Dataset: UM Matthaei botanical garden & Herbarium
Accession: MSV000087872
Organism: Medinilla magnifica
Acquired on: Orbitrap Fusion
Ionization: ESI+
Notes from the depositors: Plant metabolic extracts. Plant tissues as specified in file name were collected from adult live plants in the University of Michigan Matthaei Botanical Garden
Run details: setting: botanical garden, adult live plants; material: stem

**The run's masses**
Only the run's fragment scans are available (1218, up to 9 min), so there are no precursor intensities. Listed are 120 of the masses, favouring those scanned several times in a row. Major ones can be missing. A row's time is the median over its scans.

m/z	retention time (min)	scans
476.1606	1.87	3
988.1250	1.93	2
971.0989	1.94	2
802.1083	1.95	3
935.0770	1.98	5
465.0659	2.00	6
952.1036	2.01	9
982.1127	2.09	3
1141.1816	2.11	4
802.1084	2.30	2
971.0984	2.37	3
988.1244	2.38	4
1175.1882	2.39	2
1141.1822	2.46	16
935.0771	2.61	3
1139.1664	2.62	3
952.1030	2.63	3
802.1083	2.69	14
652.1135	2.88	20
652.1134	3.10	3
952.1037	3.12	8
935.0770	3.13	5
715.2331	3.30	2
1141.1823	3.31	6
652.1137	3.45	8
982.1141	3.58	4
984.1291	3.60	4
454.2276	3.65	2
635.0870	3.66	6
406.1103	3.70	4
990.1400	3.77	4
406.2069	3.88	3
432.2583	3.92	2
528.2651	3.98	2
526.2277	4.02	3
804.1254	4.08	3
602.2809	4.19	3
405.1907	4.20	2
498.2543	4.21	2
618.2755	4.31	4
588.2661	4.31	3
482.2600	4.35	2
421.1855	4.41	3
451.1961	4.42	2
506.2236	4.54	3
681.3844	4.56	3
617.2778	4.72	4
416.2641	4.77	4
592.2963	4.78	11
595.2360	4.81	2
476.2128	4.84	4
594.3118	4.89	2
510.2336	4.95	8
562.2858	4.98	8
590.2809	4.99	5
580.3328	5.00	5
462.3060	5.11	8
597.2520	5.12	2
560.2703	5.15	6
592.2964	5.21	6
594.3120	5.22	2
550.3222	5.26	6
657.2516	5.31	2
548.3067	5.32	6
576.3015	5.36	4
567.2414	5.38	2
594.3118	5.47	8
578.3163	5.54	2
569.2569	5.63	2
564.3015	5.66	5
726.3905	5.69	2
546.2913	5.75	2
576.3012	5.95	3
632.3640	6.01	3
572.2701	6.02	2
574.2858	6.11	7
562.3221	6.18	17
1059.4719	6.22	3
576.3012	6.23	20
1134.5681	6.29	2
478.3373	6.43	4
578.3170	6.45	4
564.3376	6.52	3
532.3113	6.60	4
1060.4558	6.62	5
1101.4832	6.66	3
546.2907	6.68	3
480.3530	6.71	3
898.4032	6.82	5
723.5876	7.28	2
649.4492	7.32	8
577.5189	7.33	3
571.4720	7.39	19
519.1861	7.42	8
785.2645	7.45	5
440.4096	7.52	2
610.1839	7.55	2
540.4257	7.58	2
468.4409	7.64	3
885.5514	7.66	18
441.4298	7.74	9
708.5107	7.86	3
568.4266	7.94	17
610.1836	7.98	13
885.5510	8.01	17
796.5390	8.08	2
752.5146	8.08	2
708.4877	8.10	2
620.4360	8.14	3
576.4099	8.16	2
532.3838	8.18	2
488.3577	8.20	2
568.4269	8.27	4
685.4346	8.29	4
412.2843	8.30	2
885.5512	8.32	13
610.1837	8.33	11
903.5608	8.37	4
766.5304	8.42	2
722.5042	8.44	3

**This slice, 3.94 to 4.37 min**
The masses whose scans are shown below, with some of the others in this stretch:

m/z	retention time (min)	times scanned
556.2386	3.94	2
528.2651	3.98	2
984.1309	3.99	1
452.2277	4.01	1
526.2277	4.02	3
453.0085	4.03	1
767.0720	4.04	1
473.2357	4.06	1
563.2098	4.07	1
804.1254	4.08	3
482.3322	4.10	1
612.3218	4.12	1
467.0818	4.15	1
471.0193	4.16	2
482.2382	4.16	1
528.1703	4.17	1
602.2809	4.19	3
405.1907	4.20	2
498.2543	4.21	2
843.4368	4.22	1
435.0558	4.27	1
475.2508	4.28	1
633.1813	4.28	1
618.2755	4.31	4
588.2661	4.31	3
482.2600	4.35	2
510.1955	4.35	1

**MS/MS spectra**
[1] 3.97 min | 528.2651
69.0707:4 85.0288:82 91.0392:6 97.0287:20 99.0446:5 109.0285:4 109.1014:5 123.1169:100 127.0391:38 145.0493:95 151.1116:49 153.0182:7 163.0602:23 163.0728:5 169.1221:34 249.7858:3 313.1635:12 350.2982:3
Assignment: Ion C22H42NO13+, likely [M+NH4]+ of C22H38O13; structure open.
Peak formulas, by exact mass:
169.1221 C10H17O2+
163.0602 C6H11O5+
153.0182 C7H5O4+
151.1116 C10H15O+
145.0493 C6H9O4+
127.0391 C6H7O3+
123.1169 C9H15+
109.1014 C8H13+
109.0285 C6H5O2+
99.0446 C5H7O2+
97.0287 C5H5O2+
91.0392 C3H7O3+
85.0288 C4H5O2+
69.0707 C5H9+

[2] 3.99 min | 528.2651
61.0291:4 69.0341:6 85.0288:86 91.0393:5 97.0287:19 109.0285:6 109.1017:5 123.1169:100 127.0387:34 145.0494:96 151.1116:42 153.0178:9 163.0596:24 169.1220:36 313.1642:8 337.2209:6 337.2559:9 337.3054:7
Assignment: Ion C22H42NO13+, likely [M+NH4]+ of C22H38O13; structure open.
Peak formulas, by exact mass:
337.2209 C16H33O7+
169.1220 C10H17O2+
163.0596 C6H11O5+
153.0178 C7H5O4+
151.1116 C10H15O+
145.0494 C6H9O4+
127.0387 C6H7O3+
123.1169 C9H15+
109.1017 C8H13+
109.0285 C6H5O2+
97.0287 C5H5O2+
91.0393 C3H7O3+
85.0288 C4H5O2+
69.0341 C4H5O+
61.0291 C2H5O2+

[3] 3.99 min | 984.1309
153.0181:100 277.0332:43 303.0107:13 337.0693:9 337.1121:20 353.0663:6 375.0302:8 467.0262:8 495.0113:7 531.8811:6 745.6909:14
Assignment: Ion formula probably C42H34NO27+. Class: Tannins.
Peak formulas, by exact mass:
353.0663 C19H13O7+
337.0693 C19H13O6+
277.0332 C13H9O7+
153.0181 C7H5O4+

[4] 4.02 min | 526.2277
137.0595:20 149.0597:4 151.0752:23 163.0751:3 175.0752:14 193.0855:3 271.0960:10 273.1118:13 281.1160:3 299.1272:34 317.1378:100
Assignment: Tentatively 4,7'-Epoxy-3'-methoxy-4',5,9,9'-lignanetetrol 9'-glucoside, COc1cc(C2Oc3c(O)cc(CCCO)cc3C2COC2OC(CO)C(O)C(O)C2O)ccc1O or a related isomer (C25H32O11, [M+NH4]+). Class: 2-arylbenzofuran flavonoids.
Peak formulas, by exact mass:
317.1378 C18H21O5+
299.1272 C18H19O4+
273.1118 C16H17O4+
271.0960 C16H15O4+
175.0752 C11H11O2+
151.0752 C9H11O2+
149.0597 C9H9O2+
137.0595 C8H9O2+
Structure candidates for C25H32O11 [M+NH4]+, most likely first:
0.28 4,7'-Epoxy-3'-methoxy-4',5,9,9'-lignanetetrol 9'-glucoside, COc1cc(C2Oc3c(O)cc(CCCO)cc3C2COC2OC(CO)C(O)C(O)C2O)ccc1O
0.04 Massonianoside D, COc1cc(C2Oc3c(O)cc(CCCO)cc3C2CO)ccc1OC1OC(CO)C(O)C(O)C1O
0.68 something else

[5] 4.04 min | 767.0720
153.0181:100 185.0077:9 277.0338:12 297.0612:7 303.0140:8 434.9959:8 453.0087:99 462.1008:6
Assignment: Ion formula C34H23O21+; adduct and structure open.
Peak formulas, by exact mass:
277.0338 C13H9O7+
185.0077 C7H5O6+
153.0181 C7H5O4+

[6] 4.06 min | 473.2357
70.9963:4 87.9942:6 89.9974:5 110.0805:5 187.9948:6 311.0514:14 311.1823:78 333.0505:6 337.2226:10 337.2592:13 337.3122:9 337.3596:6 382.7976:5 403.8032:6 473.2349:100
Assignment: Ion C21H38NaO10+, likely [M+Na]+ of C21H38O10; structure open. A better scan would help confirm this.
Peak formulas, by exact mass:
473.2349 precursor
337.2592 C17H37O6+
337.2226 C16H33O7+
311.1823 C15H28NaO5+

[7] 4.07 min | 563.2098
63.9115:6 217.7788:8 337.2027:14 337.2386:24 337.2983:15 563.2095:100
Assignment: Ion formula probably C26H36NaO12+. A better scan would help confirm this.
Peak formulas, by exact mass:
563.2095 precursor
337.2386 C20H33O4+
337.2027 C19H29O5+

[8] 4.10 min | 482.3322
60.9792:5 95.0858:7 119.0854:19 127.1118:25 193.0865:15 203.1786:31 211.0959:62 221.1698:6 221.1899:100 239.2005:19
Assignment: Candidate ion formulas, none certain: C23H48NO9+, score 0.86; C27H48NO4S+, score 0.11. Top candidate: [M+NH4]+ of C23H44O9. Assuming C23H48NO9+: peaks explained: 239.2005 C15H27O2+, 221.1899 C15H25O+, 211.0959 C11H15O4+, 203.1786 C15H23+, 193.0865 C11H13O3+, 127.1118 C8H15O+, 119.0854 C9H11+, 95.0858 C7H11+. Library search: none.

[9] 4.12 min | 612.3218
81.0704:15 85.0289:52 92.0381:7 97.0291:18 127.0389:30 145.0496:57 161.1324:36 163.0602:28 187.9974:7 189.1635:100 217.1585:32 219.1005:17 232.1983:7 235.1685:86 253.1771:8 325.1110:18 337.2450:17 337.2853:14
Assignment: Ion C27H50NO14+, likely [M+NH4]+ of C27H46O14; structure open.
Peak formulas, by exact mass:
325.1110 C22H15NO2+•
235.1685 C15H23O2+
217.1585 C15H21O+
189.1635 C14H21+
163.0602 C6H11O5+
161.1324 C12H17+
145.0496 C6H9O4+
127.0389 C6H7O3+
97.0291 C5H5O2+
85.0289 C4H5O2+
81.0704 C6H9+

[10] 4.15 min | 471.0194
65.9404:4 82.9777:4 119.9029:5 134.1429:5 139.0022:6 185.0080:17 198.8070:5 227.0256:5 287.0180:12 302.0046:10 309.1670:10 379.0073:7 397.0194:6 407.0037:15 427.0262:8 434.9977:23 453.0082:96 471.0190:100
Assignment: Ion C21H11O13+, likely [M+H]+ of C21H10O13; structure open. Class: Tannins.
Structure candidates for C21H10O13 [M+H]+, most likely first:
0.13 Valoneic acid dilactone, O=C(O)c1cc(O)c(O)c(O)c1Oc1cc2c(=O)oc3c(O)c(O)cc4c(=O)oc(c1O)c2c34
0.87 something else

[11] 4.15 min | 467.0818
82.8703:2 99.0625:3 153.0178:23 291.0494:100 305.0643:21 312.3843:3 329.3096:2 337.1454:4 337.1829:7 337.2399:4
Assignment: Ion formula C20H19O13+; adduct and structure open. A better scan would help confirm this.
Peak formulas, by exact mass:
305.0643 C15H13O7+
291.0494 C14H11O7+
153.0178 C7H5O4+

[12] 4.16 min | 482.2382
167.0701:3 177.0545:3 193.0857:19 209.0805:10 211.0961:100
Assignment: Ion C24H36NO9+, likely [M+NH4]+ of C24H32O9; structure open.
Peak formulas, by exact mass:
211.0961 C11H15O4+
209.0805 C11H13O4+
193.0857 C11H13O3+

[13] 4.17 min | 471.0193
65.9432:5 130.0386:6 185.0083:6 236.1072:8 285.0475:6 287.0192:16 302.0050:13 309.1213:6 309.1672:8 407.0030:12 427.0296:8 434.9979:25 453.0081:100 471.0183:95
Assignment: Ion C21H11O13+, likely [M+H]+ of C21H10O13; structure open. Class: Tannins.
Peak formulas, by exact mass:
471.0183 precursor
427.0296 C20H11O11+ (CO2 lost)
Structure candidates for C21H10O13 [M+H]+, most likely first:
0.13 Valoneic acid dilactone, O=C(O)c1cc(O)c(O)c(O)c1Oc1cc2c(=O)oc3c(O)c(O)cc4c(=O)oc(c1O)c2c34
0.87 something else

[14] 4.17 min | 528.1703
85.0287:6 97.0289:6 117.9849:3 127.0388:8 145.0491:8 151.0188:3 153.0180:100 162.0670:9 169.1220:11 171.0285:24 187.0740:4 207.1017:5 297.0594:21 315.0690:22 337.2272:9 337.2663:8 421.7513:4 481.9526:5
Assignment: Tentatively COc1cc(C2OC3C(OC2CO)OC(COC(=O)c2cc(O)c(O)c(O)c2)C(O)C3O)ccc1O or a related isomer (C23H26O13, [M+NH4]+).
Peak formulas, by exact mass:
297.0594 C13H13O8+
207.1017 C12H15O3+
171.0285 C7H7O5+
169.1220 C10H17O2+
153.0180 C7H5O4+
145.0491 C6H9O4+
127.0388 C6H7O3+
97.0289 C5H5O2+
85.0287 C4H5O2+
Structure candidates for C23H26O13 [M+NH4]+, most likely first:
0.08 COc1cc(C2OC3C(OC2CO)OC(COC(=O)c2cc(O)c(O)c(O)c2)C(O)C3O)ccc1O
0.03 COc1cc(C2OC3C(OC2COC(=O)c2cc(O)c(O)c(O)c2)OC(CO)C(O)C3O)ccc1O
0.89 something else

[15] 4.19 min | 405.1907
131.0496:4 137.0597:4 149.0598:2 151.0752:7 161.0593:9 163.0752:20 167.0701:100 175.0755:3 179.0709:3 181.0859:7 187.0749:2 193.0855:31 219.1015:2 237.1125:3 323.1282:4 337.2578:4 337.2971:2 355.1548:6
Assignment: Ion formula C22H29O7+; adduct and structure open.
Peak formulas, by exact mass:
355.1548 C21H23O5+
323.1282 C20H19O4+
193.0855 C11H13O3+
181.0859 C10H13O3+
167.0701 C9H11O3+
163.0752 C10H11O2+
161.0593 C10H9O2+
151.0752 C9H11O2+
137.0597 C8H9O2+

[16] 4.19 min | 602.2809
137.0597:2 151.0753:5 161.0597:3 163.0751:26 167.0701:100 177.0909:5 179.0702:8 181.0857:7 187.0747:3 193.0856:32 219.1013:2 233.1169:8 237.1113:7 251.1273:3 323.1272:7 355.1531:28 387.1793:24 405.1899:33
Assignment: Tentatively COc1cc(CC(CO)C(COC2OC(CO)C(O)C(O)C2O)Cc2cc(OC)c(O)c(OC)c2)cc(OC)c1O or a related isomer (C28H40O13, [M+NH4]+). Class: Lignan glycosides.
Peak formulas, by exact mass:
405.1899 C22H29O7+
323.1272 C20H19O4+
237.1113 C13H17O4+
233.1169 C14H17O3+
193.0856 C11H13O3+
181.0857 C10H13O3+
179.0702 C10H11O3+
177.0909 C11H13O2+
167.0701 C9H11O3+
163.0751 C10H11O2+
151.0753 C9H11O2+
Structure candidates for C28H40O13 [M+NH4]+, most likely first:
0.23 COc1cc(CC(CO)C(COC2OC(CO)C(O)C(O)C2O)Cc2cc(OC)c(O)c(OC)c2)cc(OC)c1O
0.04 COCC(Cc1cc(OC)c(O)c(OC)c1)C(COC1OC(CO)C(O)C(O)C1O)Cc1cc(O)c(O)c(OC)c1
0.03 COc1cc(CC(CO)C(CO)Cc2cc(OC)c(OC3OC(CO)C(O)C(O)C3O)c(OC)c2)cc(OC)c1O
0.70 something else

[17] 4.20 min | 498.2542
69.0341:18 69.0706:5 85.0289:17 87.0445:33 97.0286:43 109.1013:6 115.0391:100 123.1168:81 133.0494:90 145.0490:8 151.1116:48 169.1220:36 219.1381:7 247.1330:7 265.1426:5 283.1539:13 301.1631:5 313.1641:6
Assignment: Ion C21H40NO12+, likely [M+NH4]+ of C21H36O12; structure open.
Peak formulas, by exact mass:
265.1426 C15H21O4+
247.1330 C15H19O3+
219.1381 C14H19O2+
169.1220 C10H17O2+
151.1116 C10H15O+
145.0490 C6H9O4+
133.0494 C5H9O4+
123.1168 C9H15+
115.0391 C5H7O3+
109.1013 C8H13+
97.0286 C5H5O2+
87.0445 C4H7O2+
85.0289 C4H5O2+
69.0706 C5H9+
69.0341 C4H5O+

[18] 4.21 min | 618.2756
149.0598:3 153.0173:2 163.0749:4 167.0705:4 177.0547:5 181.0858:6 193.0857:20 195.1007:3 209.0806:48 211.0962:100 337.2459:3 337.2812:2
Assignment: Ion C28H44NO14+, likely [M+NH4]+ of C28H40O14; structure open. Class: Lignan glycosides.
Peak formulas, by exact mass:
211.0962 C11H15O4+
209.0806 C11H13O4+
193.0857 C11H13O3+
181.0858 C10H13O3+
177.0547 C10H9O3+
Structure candidates for C28H40O14 [M+NH4]+, most likely first:
0.06 COc1cc(C(OC2OC(CO)C(O)C(O)C2O)C(CO)Oc2c(OC)cc(CCCO)cc2OC)cc(OC)c1O (in silico)
0.04 COc1cc(CCCO)cc(OC)c1OC(CO)C(O)c1cc(OC)c(OC2OC(CO)C(O)C(O)C2O)c(OC)c1 (in silico)
0.03 COc1cc(C(O)C(COC2OC(CO)C(O)C(O)C2O)Oc2c(OC)cc(CCCO)cc2OC)cc(OC)c1O (in silico)
0.87 something else

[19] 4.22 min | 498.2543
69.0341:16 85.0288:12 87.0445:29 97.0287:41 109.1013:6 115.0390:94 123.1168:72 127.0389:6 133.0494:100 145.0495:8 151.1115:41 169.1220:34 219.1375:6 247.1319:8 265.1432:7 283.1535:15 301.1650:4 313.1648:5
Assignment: Ion C21H40NO12+, likely [M+NH4]+ of C21H36O12; structure open.
Peak formulas, by exact mass:
301.1650 C15H25O6+
265.1432 C15H21O4+
247.1319 C15H19O3+
219.1375 C14H19O2+
169.1220 C10H17O2+
151.1115 C10H15O+
145.0495 C6H9O4+
133.0494 C5H9O4+
127.0389 C6H7O3+
123.1168 C9H15+
115.0390 C5H7O3+
109.1013 C8H13+
97.0287 C5H5O2+
87.0445 C4H7O2+
85.0288 C4H5O2+
69.0341 C4H5O+

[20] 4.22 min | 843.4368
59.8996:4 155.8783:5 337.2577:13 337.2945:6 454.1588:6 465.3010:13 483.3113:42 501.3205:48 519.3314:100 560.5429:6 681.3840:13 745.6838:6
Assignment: Ion C42H67O17+, likely [M+H]+ of C42H66O17; structure open.
Peak formulas, by exact mass:
681.3840 C36H57O12+
519.3314 C30H47O7+
501.3205 C30H45O6+
483.3113 C30H43O5+
465.3010 C30H41O4+
337.2577 C17H37O6+

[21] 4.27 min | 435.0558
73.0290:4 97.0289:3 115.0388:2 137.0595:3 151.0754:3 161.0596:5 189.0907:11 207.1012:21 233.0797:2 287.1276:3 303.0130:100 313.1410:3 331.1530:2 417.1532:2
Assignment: Ion formula probably C19H15O12+.
Peak formulas, by exact mass:
161.0596 C10H9O2+

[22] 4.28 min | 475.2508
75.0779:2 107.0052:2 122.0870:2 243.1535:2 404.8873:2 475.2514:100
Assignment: Ion formula probably C21H40NaO10+. This ion alone may not settle the call.

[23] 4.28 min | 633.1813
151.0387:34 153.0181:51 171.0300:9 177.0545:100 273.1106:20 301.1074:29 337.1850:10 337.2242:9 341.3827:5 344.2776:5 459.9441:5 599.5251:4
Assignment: Ion C30H33O15+, likely [M+H]+ of C30H32O15; structure open.
Peak formulas, by exact mass:
301.1074 C17H17O5+
177.0545 C10H9O3+
153.0181 C7H5O4+
151.0387 C8H7O3+

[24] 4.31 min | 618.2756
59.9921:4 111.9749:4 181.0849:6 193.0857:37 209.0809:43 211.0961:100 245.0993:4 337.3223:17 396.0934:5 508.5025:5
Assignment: Ion C28H44NO14+, likely [M+NH4]+ of C28H40O14; structure open. Class: Lignan glycosides.
Peak formulas, by exact mass:
211.0961 C11H15O4+
209.0809 C11H13O4+
193.0857 C11H13O3+
Structure candidates for C28H40O14 [M+NH4]+, most likely first:
0.06 COc1cc(C(OC2OC(CO)C(O)C(O)C2O)C(CO)Oc2c(OC)cc(CCCO)cc2OC)cc(OC)c1O (in silico)
0.04 COc1cc(CCCO)cc(OC)c1OC(CO)C(O)c1cc(OC)c(OC2OC(CO)C(O)C(O)C2O)c(OC)c1 (in silico)
0.03 COc1cc(C(O)C(COC2OC(CO)C(O)C(O)C2O)Oc2c(OC)cc(CCCO)cc2OC)cc(OC)c1O (in silico)
0.87 something else

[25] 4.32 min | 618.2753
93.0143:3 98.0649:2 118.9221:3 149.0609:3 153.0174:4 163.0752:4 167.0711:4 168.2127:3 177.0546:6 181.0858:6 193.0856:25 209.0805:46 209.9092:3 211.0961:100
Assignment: Ion C28H44NO14+, likely [M+NH4]+ of C28H40O14; structure open. Class: Lignan glycosides.
Peak formulas, by exact mass:
211.0961 C11H15O4+
209.0805 C11H13O4+
193.0856 C11H13O3+
181.0858 C10H13O3+
177.0546 C10H9O3+
Structure candidates for C28H40O14 [M+NH4]+, most likely first:
0.06 COc1cc(C(OC2OC(CO)C(O)C(O)C2O)C(CO)Oc2c(OC)cc(CCCO)cc2OC)cc(OC)c1O (in silico)
0.04 COc1cc(CCCO)cc(OC)c1OC(CO)C(O)c1cc(OC)c(OC2OC(CO)C(O)C(O)C2O)c(OC)c1 (in silico)
0.03 COc1cc(C(O)C(COC2OC(CO)C(O)C(O)C2O)Oc2c(OC)cc(CCCO)cc2OC)cc(OC)c1O (in silico)
0.87 something else

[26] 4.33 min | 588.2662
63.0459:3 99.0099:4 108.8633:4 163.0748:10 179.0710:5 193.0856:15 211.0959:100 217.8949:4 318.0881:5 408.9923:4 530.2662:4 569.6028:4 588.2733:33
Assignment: Tentatively COc1cc(C(O)C(CO)Oc2c(OC)cc(CCCO)cc2OC)ccc1OC1OC(CO)C(O)C(O)C1O or a related isomer (C27H38O13, [M+NH4]+). Class: Lignan glycosides.
Peak formulas, by exact mass:
211.0959 C11H15O4+
193.0856 C11H13O3+
179.0710 C10H11O3+
163.0748 C10H11O2+

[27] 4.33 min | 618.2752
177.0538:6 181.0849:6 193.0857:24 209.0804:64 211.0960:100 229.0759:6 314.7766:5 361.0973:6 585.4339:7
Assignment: Ion C28H44NO14+, likely [M+NH4]+ of C28H40O14; structure open. Class: Lignan glycosides.
Peak formulas, by exact mass:
361.0973 C11H21O13+
211.0960 C11H15O4+
209.0804 C11H13O4+
193.0857 C11H13O3+
177.0538 C10H9O3+
Structure candidates for C28H40O14 [M+NH4]+, most likely first:
0.06 COc1cc(C(OC2OC(CO)C(O)C(O)C2O)C(CO)Oc2c(OC)cc(CCCO)cc2OC)cc(OC)c1O (in silico)
0.04 COc1cc(CCCO)cc(OC)c1OC(CO)C(O)c1cc(OC)c(OC2OC(CO)C(O)C(O)C2O)c(OC)c1 (in silico)
0.03 COc1cc(C(O)C(COC2OC(CO)C(O)C(O)C2O)Oc2c(OC)cc(CCCO)cc2OC)cc(OC)c1O (in silico)
0.87 something else

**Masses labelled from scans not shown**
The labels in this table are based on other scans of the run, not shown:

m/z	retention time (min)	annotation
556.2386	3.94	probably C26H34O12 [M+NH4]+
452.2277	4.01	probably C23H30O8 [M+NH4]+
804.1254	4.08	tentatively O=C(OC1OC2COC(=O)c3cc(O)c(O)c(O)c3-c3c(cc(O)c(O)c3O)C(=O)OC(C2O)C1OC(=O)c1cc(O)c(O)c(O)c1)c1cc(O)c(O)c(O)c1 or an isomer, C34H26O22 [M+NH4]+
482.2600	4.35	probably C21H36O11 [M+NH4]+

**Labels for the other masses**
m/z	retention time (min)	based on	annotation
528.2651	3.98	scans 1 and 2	probably C22H38O13 [M+NH4]+
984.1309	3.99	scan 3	tentatively C42H34NO27+
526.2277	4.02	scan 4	tentatively 4,7'-Epoxy-3'-methoxy-4',5,9,9'-lignanetetrol 9'-glucoside or an isomer, C25H32O11 [M+NH4]+
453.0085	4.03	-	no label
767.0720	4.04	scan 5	C34H23O21+
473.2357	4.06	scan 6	probably C21H38O10 [M+Na]+
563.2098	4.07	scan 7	tentatively C26H36NaO12+
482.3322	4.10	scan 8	no label
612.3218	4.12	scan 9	probably C27H46O14 [M+NH4]+
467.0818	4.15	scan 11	probably C20H19O13+
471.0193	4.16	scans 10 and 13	probably C21H10O13 [M+H]+
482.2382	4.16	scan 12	probably C24H32O9 [M+NH4]+
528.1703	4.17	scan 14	tentatively COc1cc(C2OC3C(OC2CO)OC(COC(=O)c2cc(O)c(O)c(O)c2)C(O)C3O)ccc1O or an isomer, C23H26O13 [M+NH4]+
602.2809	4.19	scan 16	tentatively COc1cc(CC(CO)C(COC2OC(CO)C(O)C(O)C2O)Cc2cc(OC)c(O)c(OC)c2)cc(OC)c1O or an isomer, C28H40O13 [M+NH4]+
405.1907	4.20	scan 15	C22H29O7+
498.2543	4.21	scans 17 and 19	probably C21H36O12 [M+NH4]+
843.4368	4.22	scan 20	probably C42H66O17 [M+H]+
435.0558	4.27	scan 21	tentatively C19H15O12+
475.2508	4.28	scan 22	tentatively C21H40NaO10+
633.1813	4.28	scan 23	probably C30H32O15 [M+H]+
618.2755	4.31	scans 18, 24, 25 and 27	probably C28H40O14 [M+NH4]+
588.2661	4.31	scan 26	tentatively COc1cc(C(O)C(CO)Oc2c(OC)cc(CCCO)cc2OC)ccc1OC1OC(CO)C(O)C(O)C1O or an isomer, C27H38O13 [M+NH4]+
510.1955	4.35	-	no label